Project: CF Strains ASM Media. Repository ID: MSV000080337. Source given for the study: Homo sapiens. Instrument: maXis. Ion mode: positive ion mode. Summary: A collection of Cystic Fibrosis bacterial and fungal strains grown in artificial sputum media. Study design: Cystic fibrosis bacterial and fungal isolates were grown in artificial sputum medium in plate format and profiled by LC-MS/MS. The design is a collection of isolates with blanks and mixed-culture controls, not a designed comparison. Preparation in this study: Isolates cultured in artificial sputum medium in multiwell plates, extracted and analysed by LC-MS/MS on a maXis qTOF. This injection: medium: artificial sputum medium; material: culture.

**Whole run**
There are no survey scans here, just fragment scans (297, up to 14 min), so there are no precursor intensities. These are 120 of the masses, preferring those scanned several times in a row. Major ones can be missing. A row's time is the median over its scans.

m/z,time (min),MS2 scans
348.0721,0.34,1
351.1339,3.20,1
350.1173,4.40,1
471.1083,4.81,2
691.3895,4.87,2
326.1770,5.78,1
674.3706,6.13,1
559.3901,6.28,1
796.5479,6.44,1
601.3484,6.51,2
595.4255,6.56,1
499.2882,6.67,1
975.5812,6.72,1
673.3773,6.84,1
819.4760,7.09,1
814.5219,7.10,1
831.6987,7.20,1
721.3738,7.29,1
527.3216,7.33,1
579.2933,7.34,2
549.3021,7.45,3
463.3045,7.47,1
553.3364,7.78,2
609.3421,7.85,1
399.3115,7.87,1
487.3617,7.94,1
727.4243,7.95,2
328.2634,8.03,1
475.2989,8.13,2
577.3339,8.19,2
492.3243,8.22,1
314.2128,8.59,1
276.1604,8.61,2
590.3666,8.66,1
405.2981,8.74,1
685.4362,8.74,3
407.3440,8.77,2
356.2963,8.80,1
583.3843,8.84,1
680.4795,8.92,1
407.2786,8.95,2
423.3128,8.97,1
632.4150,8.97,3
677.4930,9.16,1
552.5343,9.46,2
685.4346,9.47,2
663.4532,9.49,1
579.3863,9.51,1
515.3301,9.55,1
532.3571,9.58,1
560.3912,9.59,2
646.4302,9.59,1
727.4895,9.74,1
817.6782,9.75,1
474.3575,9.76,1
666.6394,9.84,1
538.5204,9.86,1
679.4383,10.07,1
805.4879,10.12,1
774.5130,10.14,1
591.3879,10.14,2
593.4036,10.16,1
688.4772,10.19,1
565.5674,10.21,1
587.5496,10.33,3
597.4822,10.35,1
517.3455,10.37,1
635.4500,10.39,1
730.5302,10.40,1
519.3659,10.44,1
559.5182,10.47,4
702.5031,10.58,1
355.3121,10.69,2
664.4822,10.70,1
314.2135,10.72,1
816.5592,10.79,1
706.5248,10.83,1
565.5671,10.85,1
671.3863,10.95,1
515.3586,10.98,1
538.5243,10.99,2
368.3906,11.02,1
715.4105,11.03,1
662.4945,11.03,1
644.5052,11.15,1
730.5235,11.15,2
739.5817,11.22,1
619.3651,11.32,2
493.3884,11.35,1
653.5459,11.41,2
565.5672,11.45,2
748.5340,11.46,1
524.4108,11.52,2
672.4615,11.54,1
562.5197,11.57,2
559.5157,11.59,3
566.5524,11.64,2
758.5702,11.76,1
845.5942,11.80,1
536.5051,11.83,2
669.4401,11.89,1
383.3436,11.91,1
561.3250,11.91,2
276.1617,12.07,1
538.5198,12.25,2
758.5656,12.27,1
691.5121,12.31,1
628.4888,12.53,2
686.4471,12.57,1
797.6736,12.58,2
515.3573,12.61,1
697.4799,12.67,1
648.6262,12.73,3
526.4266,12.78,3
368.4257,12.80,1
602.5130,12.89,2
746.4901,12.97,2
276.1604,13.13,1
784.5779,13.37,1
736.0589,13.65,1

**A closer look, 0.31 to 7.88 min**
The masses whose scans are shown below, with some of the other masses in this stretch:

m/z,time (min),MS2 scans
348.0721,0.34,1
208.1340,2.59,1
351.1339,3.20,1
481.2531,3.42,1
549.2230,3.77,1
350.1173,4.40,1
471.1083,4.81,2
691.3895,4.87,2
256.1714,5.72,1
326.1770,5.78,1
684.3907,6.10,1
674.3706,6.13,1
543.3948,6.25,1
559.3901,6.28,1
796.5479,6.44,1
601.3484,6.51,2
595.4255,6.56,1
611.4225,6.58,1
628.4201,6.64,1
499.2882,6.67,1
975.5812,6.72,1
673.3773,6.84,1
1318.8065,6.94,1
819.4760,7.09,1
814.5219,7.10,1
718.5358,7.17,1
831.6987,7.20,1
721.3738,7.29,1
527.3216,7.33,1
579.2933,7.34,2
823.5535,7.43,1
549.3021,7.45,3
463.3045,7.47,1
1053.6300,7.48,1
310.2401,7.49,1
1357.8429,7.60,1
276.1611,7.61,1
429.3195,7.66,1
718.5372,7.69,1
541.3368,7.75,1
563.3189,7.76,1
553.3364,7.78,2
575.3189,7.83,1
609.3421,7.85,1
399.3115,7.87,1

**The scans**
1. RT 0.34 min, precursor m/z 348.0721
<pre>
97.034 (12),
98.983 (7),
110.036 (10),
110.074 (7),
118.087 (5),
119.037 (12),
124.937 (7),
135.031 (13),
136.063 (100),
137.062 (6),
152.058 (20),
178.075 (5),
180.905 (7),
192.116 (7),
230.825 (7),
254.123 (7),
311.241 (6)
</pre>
[M+H]+ of C10H14N5O7P; a weak lead is adenosine 5'-monophosphate, Nc1ncnc2c1ncn2C1OC(COP(=O)(O)O)C(O)C1O or something close to it.
Peak formulas, by exact mass: 98.983 = H4O4P+; 118.087 = C5H12NO2+

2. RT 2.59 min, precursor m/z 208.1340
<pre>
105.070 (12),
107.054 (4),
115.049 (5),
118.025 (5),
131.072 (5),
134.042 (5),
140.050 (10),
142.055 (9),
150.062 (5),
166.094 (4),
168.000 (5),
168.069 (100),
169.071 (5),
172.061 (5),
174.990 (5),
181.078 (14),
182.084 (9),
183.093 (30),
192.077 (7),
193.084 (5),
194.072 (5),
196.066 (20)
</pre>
Ion formula probably C12H18NO2+. Much of the strong signal is not assigned to this ion.

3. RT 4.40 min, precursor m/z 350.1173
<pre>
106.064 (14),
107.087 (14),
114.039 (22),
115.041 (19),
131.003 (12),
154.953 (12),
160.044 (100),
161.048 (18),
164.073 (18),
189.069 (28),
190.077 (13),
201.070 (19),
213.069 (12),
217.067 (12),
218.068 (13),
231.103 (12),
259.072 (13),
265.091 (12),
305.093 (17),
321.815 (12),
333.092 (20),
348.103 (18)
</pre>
[M+H]+ of C16H19N3O4S; a weak lead is Ampicillin, CC1(C)SC2C(NC(=O)C(N)c3ccccc3)C(=O)N2C1C(=O)O or something close to it. Likely class: Lactams.
Peak formulas, by exact mass: 106.064 = C7H8N+; 107.087 = C8H11+; 114.039 = C5H8NS+; 160.044 = C6H10NO2S+ (C10H10N2O2 lost); 164.073 = C6H14NO2S+ (C10H6N2O2 lost); 201.070 = C8H13N2O2S+ (C8H7NO2 lost); 213.069 = C9H13N2O2S+ (C7H7NO2 lost); 217.067 = C13H13OS+ (C3H7N3O3 lost); 231.103 = C14H15O3+ (C2H5N3OS lost); 259.072 = C13H11N2O4+ (C3H9NS lost); 265.091 = C14H17O3S+ (C2H3N3O lost); 333.092 = C16H17N2O4S+ (NH3 lost)

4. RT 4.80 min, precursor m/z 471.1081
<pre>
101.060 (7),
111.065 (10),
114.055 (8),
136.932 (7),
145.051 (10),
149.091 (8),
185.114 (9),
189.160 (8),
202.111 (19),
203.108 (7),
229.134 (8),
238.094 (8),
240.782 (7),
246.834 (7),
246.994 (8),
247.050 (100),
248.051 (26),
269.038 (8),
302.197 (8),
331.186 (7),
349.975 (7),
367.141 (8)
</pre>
Small ions: 149.091 C5H13N2O3+, 114.055 C5H8NO2+, 101.060 C5H9O2+.

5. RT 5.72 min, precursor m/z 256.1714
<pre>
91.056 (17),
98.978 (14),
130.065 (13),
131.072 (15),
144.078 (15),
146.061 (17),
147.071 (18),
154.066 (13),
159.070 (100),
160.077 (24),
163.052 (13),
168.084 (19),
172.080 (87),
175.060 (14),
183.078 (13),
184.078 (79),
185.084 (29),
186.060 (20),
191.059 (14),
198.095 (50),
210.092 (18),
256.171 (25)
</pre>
Composition C17H22NO+; not identified further. A better scan would help confirm this. Much of the strong signal is not assigned to this ion.

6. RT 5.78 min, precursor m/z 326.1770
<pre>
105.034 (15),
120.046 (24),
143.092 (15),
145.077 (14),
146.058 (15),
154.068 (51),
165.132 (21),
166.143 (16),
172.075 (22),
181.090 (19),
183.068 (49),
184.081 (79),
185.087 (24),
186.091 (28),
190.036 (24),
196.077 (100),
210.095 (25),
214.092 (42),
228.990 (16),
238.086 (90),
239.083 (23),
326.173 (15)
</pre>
Ion formula probably C20H24NO3+. A better scan would help confirm this. Much of the strong signal is not assigned to this ion.

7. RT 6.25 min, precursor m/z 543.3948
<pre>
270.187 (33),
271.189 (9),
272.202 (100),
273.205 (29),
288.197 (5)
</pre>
Ion formula probably C36H51N2O2+.
Peak formulas, by exact mass: 270.187 = C18H24NO+; 272.202 = C18H26NO+; 288.197 = C18H26NO2+

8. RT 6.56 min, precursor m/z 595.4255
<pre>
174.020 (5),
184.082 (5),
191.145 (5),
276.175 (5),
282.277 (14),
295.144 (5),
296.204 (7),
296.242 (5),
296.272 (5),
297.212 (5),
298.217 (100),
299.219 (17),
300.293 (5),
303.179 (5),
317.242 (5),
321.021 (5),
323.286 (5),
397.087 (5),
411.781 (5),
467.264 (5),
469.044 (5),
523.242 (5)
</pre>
Ion formula probably C40H55N2O2+. A better scan would help confirm this.
Peak formulas, by exact mass: 191.145 = C13H19O+; 276.175 = C20H22N+; 282.277 = C18H36NO+; 295.144 = C18H19N2O2+; 298.217 = C20H28NO+

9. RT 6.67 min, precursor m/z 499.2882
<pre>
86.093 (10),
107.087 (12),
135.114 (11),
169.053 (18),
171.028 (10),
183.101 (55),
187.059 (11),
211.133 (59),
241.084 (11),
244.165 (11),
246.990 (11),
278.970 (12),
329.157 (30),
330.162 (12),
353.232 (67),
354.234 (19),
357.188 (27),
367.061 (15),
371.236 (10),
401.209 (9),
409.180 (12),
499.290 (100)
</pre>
Ion formula probably C24H44NaO9+.
Peak formulas, by exact mass: 107.087 = C8H11+; 171.028 = C7H7O5+; 183.101 = C10H15O3+; 211.133 = C12H19O3+; 499.290 = C24H44NaO9+ precursor

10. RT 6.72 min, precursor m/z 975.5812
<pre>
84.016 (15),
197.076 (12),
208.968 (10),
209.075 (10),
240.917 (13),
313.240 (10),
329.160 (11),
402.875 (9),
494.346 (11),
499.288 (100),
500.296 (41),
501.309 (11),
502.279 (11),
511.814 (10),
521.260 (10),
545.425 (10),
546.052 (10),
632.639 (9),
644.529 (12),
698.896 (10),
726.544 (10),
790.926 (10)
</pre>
C48H88NaO18+; most likely C24H44O9 as [2M+Na]+. No structure assigned. This ion alone may not settle the call.
Peak formulas, by exact mass: 313.240 = C18H33O4+; 545.425 = C34H57O5+

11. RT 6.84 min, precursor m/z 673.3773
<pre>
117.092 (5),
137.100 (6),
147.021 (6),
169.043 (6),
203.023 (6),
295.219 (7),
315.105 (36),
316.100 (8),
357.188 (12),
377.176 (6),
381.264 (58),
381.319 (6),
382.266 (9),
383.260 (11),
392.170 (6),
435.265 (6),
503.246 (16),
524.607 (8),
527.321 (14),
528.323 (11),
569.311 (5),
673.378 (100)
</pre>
C32H58NaO13+; most likely C32H58O13 as [M+Na]+. No structure assigned.
Peak formulas, by exact mass: 117.092 = C6H13O2+; 377.176 = C15H30NaO9+; 673.378 = C32H58NaO13+ precursor
Chance of each structure for C32H58O13 [M+Na]+: Rha-Rha-C10-C10, CCCCCCCC(CC(=O)O)OC(=O)CC(CCCCCCC)OC1OC(C)C(O)C(O)C1OC1OC(C)C(O)C(O)C1O, p=38%; CCCCCCCC(CC(=O)O)OC(=O)CC(CCCCCCC)OC1OC(C)C(O)C(OC2OC(C)C(O)C(O)C2O)C1O, p=10%; CCCCCC(C)C(CC(=O)O)OC(=O)CC(OC1OC(C)C(O)C(O)C1OC1OC(C)C(O)C(O)C1O)C(C)CCCCC, p=7%; something else, p=45%

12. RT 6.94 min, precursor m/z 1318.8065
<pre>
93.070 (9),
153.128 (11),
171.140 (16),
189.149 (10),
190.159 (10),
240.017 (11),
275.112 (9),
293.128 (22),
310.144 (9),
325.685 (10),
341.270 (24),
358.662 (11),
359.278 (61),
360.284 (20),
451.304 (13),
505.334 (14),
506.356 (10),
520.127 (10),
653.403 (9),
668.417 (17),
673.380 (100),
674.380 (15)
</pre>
Ion formula probably C64H120NO26+. This ion alone may not settle the call. Much of the strong signal is not assigned to this ion.

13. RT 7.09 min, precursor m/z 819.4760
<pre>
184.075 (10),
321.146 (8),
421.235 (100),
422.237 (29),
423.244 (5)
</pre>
Composition C36H78NaO14P2+; not identified further. Likely class: Organic phosphoric acids and derivatives.

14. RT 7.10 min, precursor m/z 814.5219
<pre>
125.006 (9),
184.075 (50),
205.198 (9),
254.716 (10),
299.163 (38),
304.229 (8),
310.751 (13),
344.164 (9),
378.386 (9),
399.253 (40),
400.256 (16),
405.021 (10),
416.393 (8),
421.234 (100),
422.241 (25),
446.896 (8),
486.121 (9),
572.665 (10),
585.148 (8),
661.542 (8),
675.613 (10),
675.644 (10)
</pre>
Composition C36H82NO14P2+; not identified further. This ion alone may not settle the call.
Peak formulas, by exact mass: 304.229 = C19H30NO2+

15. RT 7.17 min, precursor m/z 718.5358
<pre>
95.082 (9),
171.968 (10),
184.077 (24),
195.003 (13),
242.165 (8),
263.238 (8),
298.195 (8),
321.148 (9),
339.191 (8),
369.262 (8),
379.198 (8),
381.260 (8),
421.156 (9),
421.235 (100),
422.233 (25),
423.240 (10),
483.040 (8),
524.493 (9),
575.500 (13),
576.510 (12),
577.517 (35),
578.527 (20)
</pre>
Ion formula probably C39H77NO8P+.
Peak formulas, by exact mass: 184.077 = C12H10NO+; 263.238 = C18H31O+; 339.191 = C15H32O6P+; 369.262 = C21H37O5+; 381.260 = C29H33+; 421.235 = C20H38O7P+; 422.233 = C19H37NO7P+; 576.510 = C33H71NO4P+ (C6H6O4 lost); 577.517 = C37H69O4+ (C2H8NO4P lost); 578.527 = C33H73NO4P+ (C6H4O4 lost)

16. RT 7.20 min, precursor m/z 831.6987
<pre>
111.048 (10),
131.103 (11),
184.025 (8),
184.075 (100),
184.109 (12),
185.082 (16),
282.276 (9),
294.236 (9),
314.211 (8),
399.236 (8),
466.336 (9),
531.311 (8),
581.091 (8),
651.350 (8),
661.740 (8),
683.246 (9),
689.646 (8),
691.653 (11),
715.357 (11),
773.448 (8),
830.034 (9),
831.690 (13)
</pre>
Likely the lipid SM 42:1;O3 (C47H95N2O7P, [M+H]+). A better scan would help confirm this.
Peak formulas, by exact mass: 184.075 = C12H10NO+; 184.109 = C6H19NO3P+; 185.082 = C9H13O4+; 831.690 = C47H96N2O7P+ precursor

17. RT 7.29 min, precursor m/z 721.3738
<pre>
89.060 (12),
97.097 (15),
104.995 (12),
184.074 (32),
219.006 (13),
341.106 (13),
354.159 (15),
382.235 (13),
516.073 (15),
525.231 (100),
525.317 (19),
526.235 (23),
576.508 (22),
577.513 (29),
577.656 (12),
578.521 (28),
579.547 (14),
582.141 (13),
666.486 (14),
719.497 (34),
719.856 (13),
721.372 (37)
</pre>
Small ions: 89.060 C4H9O2+.

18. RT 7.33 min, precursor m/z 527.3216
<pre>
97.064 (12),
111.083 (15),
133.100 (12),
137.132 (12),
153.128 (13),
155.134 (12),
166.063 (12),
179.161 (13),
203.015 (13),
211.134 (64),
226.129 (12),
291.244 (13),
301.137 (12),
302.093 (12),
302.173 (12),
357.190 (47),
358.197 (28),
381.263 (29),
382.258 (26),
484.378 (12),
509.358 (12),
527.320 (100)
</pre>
[M+Na]+ of C26H48O9; probably Rha-C10-C10, CCCCCCCC(CC(=O)O)OC(=O)CC(CCCCCCC)OC1OC(C)C(O)C(O)C1O or a near isomer. A better scan would help confirm this.
Peak formulas, by exact mass: 97.064 = C6H9O+; 133.100 = C10H13+; 137.132 = C10H17+; 153.128 = C10H17O+; 211.134 = C12H19O3+; 527.320 = C26H48NaO9+ precursor
Chance of each structure for C26H48O9 [M+Na]+: Rha-C10-C10, CCCCCCCC(CC(=O)O)OC(=O)CC(CCCCCCC)OC1OC(C)C(O)C(O)C1O, p=31%; CC1OC(OCCCCCCCCCC(=O)OCCCCCCCCCC(=O)O)C(O)C(O)C1O, p=5%; CCCCCCCCC(OC(=O)CC(CCCCCCC)OC1OC(C)C(O)C(O)C1O)C(=O)O, p=4%; something else, p=60%

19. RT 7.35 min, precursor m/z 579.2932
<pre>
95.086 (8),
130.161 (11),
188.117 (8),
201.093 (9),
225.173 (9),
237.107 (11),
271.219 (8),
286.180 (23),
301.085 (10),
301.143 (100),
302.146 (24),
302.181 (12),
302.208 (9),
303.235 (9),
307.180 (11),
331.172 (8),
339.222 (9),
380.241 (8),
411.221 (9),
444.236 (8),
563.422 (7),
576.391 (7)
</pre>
Ion formula probably C32H44NaO8+. A better scan would help confirm this.
Peak formulas, by exact mass: 95.086 = C7H11+

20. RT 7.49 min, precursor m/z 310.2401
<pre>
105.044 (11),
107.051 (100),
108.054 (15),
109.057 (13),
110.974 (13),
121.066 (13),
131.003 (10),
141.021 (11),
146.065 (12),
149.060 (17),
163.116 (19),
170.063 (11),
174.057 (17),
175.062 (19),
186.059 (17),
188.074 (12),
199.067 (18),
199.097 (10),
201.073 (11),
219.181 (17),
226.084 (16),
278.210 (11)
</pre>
Ion formula probably C18H32NO3+. A better scan would help confirm this. Much of the strong signal is not assigned to this ion.

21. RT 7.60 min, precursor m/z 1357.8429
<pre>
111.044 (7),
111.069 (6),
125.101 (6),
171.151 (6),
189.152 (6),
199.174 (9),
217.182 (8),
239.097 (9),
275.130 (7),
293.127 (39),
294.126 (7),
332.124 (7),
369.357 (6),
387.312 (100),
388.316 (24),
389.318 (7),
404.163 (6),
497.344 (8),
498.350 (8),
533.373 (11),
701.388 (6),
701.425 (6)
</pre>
Ion formula probably C68H125O26+.
Peak formulas, by exact mass: 111.044 = C6H7O2+; 275.130 = C16H19O4+; 387.312 = C22H43O5+
Chance of each structure for C34H62O13 [2M+H]+: CCCCCCCCCC(CC(=O)OC(CCCCCCC)CC(=O)O)OC1OC(C)C(O)C(O)C1OC1OC(C)C(O)C(O)C1O, p=10%; CCCCCCCCCC(CC(=O)O)OC(=O)CC(CCCCCCC)OC1OC(C)C(O)C(O)C1OC1OC(C)C(O)C(O)C1O, p=7%; something else, p=83%

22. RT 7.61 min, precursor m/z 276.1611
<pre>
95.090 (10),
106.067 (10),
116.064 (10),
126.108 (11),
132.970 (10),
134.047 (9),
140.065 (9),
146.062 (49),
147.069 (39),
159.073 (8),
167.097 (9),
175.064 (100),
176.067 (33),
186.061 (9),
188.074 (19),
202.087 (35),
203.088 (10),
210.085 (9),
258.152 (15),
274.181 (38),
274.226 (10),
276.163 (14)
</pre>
C16H22NO3+; most likely C16H21NO3 as [M+H]+. No structure assigned.

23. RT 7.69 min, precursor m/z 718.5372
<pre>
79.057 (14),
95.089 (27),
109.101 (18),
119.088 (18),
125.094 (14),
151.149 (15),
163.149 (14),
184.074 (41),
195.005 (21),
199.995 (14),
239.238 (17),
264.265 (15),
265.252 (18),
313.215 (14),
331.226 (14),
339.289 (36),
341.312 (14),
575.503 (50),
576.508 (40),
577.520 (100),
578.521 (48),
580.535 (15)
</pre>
Composition C39H77NO8P+; not identified further. Likely class: Glycerophospholipids.
Peak formulas, by exact mass: 109.101 = C8H13+; 151.149 = C11H19+; 163.149 = C12H19+; 184.074 = C5H15NO4P+; 195.005 = C5H8O6P+; 199.995 = C3H7NO7P+; 239.238 = C16H31O+; 265.252 = C18H33O+; 331.226 = C21H31O3+; 339.289 = C21H39O3+; 575.503 = C37H67O4+; 576.508 = C33H71NO4P+ (C6H6O4 lost); 577.520 = C37H69O4+ (C2H8NO4P lost)

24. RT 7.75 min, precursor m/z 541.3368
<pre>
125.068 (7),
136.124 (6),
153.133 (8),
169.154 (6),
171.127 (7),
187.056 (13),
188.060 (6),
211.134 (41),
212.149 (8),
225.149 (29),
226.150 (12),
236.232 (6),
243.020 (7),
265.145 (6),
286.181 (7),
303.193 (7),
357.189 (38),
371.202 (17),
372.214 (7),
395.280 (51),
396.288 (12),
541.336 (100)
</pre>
Ion formula probably C27H50NaO9+. A better scan would help confirm this.
Peak formulas, by exact mass: 211.134 = C12H19O3+; 225.149 = C13H21O3+; 265.145 = C15H21O4+; 303.193 = C17H28NaO3+; 371.202 = C17H32NaO7+ (C10H18O2 lost); 541.336 = C27H50NaO9+ precursor
Chance of each structure for C27H50O9 [M+Na]+: CCCCCCCC(COC1OC(C)C(O)C(O)C1O)CC(=O)OC(CCCCCCC)CC(=O)O, p=8%; CCCCCCCC(CC(=O)OC(CCCCCCC)CC(=O)O)OCC1OC(C)C(O)C(O)C1O, p=3%; something else, p=89%

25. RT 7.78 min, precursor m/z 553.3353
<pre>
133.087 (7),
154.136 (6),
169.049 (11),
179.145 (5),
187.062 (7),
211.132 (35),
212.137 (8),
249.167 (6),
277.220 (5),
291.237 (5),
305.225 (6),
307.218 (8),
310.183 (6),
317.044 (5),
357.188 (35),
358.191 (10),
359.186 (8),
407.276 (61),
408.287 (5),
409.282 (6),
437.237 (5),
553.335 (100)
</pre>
C28H50NaO9+; most likely C28H50O9 as [M+Na]+. No structure assigned. Likely class: Fatty Acyls. A better scan would help confirm this.
Peak formulas, by exact mass: 169.049 = C8H9O4+; 407.276 = C22H40NaO5+ (C6H10O4 lost); 553.335 = C28H50NaO9+ precursor
Chance of each structure for C28H50O9 [M+Na]+: CCCCCCC=CCC(CC(=O)OC(CCCCCCC)CC(=O)O)OC1OC(C)C(O)C(O)C1O, p=11%; CCCCCCCC=CC(CC(=O)O)OC(=O)CC(CCCCCCC)OC1OC(C)C(O)C(O)C1O (in silico), p=10%; something else, p=79%

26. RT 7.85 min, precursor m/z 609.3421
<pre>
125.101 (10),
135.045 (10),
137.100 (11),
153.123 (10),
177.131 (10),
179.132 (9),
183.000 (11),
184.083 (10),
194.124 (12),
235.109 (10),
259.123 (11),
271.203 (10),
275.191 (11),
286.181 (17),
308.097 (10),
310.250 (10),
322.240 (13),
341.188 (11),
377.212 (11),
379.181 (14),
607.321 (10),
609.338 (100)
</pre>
Ion formula probably C34H50NaO8+. This ion alone may not settle the call.

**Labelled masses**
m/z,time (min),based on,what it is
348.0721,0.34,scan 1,"tentatively adenosine 5'-monophosphate or an isomer, C10H14N5O7P [M+H]+"
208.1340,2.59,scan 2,tentatively C12H18NO2+ (the spectrum may be mixed)
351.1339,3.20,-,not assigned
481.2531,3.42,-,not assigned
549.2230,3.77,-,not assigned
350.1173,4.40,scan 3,"tentatively Ampicillin or an isomer, C16H19N3O4S [M+H]+"
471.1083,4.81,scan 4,not assigned
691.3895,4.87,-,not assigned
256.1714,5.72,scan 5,probably C17H22NO+ (the spectrum may be mixed)
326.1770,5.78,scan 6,tentatively C20H24NO3+ (the spectrum may be mixed)
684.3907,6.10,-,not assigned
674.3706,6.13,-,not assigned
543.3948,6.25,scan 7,tentatively C36H51N2O2+
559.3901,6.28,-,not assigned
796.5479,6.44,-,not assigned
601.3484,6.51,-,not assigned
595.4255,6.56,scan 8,tentatively C40H55N2O2+
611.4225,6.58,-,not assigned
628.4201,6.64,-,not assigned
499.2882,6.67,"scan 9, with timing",probably [M+Na]+ of the molecule that gives 975.5812 (C24H44O9)
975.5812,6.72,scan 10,probably C24H44O9 [2M+Na]+
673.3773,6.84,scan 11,probably C32H58O13 [M+Na]+
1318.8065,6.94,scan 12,tentatively C64H120NO26+ (the spectrum may be mixed)
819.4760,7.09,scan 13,C36H78NaO14P2+
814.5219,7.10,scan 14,probably C36H82NO14P2+
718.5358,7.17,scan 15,tentatively C39H77NO8P+
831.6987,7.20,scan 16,"likely SM 42:1;O3, C47H95N2O7P [M+H]+"
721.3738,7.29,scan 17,not assigned
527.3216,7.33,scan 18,"likely Rha-C10-C10 or an isomer, C26H48O9 [M+Na]+"
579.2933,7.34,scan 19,tentatively C32H44NaO8+
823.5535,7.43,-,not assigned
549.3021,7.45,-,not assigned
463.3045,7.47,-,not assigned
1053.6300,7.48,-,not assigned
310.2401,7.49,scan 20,tentatively C18H32NO3+ (the spectrum may be mixed)
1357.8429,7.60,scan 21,tentatively C68H125O26+
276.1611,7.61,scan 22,probably C16H21NO3 [M+H]+
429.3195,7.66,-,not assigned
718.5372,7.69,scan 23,C39H77NO8P+
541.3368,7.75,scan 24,tentatively C27H50NaO9+
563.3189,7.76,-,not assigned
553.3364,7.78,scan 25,probably C28H50O9 [M+Na]+
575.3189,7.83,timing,probably [M+2Na-H]+ of the molecule that gives 553.3364 (C28H50O9)
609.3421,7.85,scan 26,tentatively C34H50NaO8+
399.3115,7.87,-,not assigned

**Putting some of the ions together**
- At 6.72 min, 2 masses probably come from one molecule, C24H44O9: 975.5812 [2M+Na]+ and 499.2882 [M+Na]+.
- At 7.78 min, 2 masses probably come from one molecule, C28H50O9: 553.3364 [M+Na]+ and 575.3189 [M+2Na-H]+.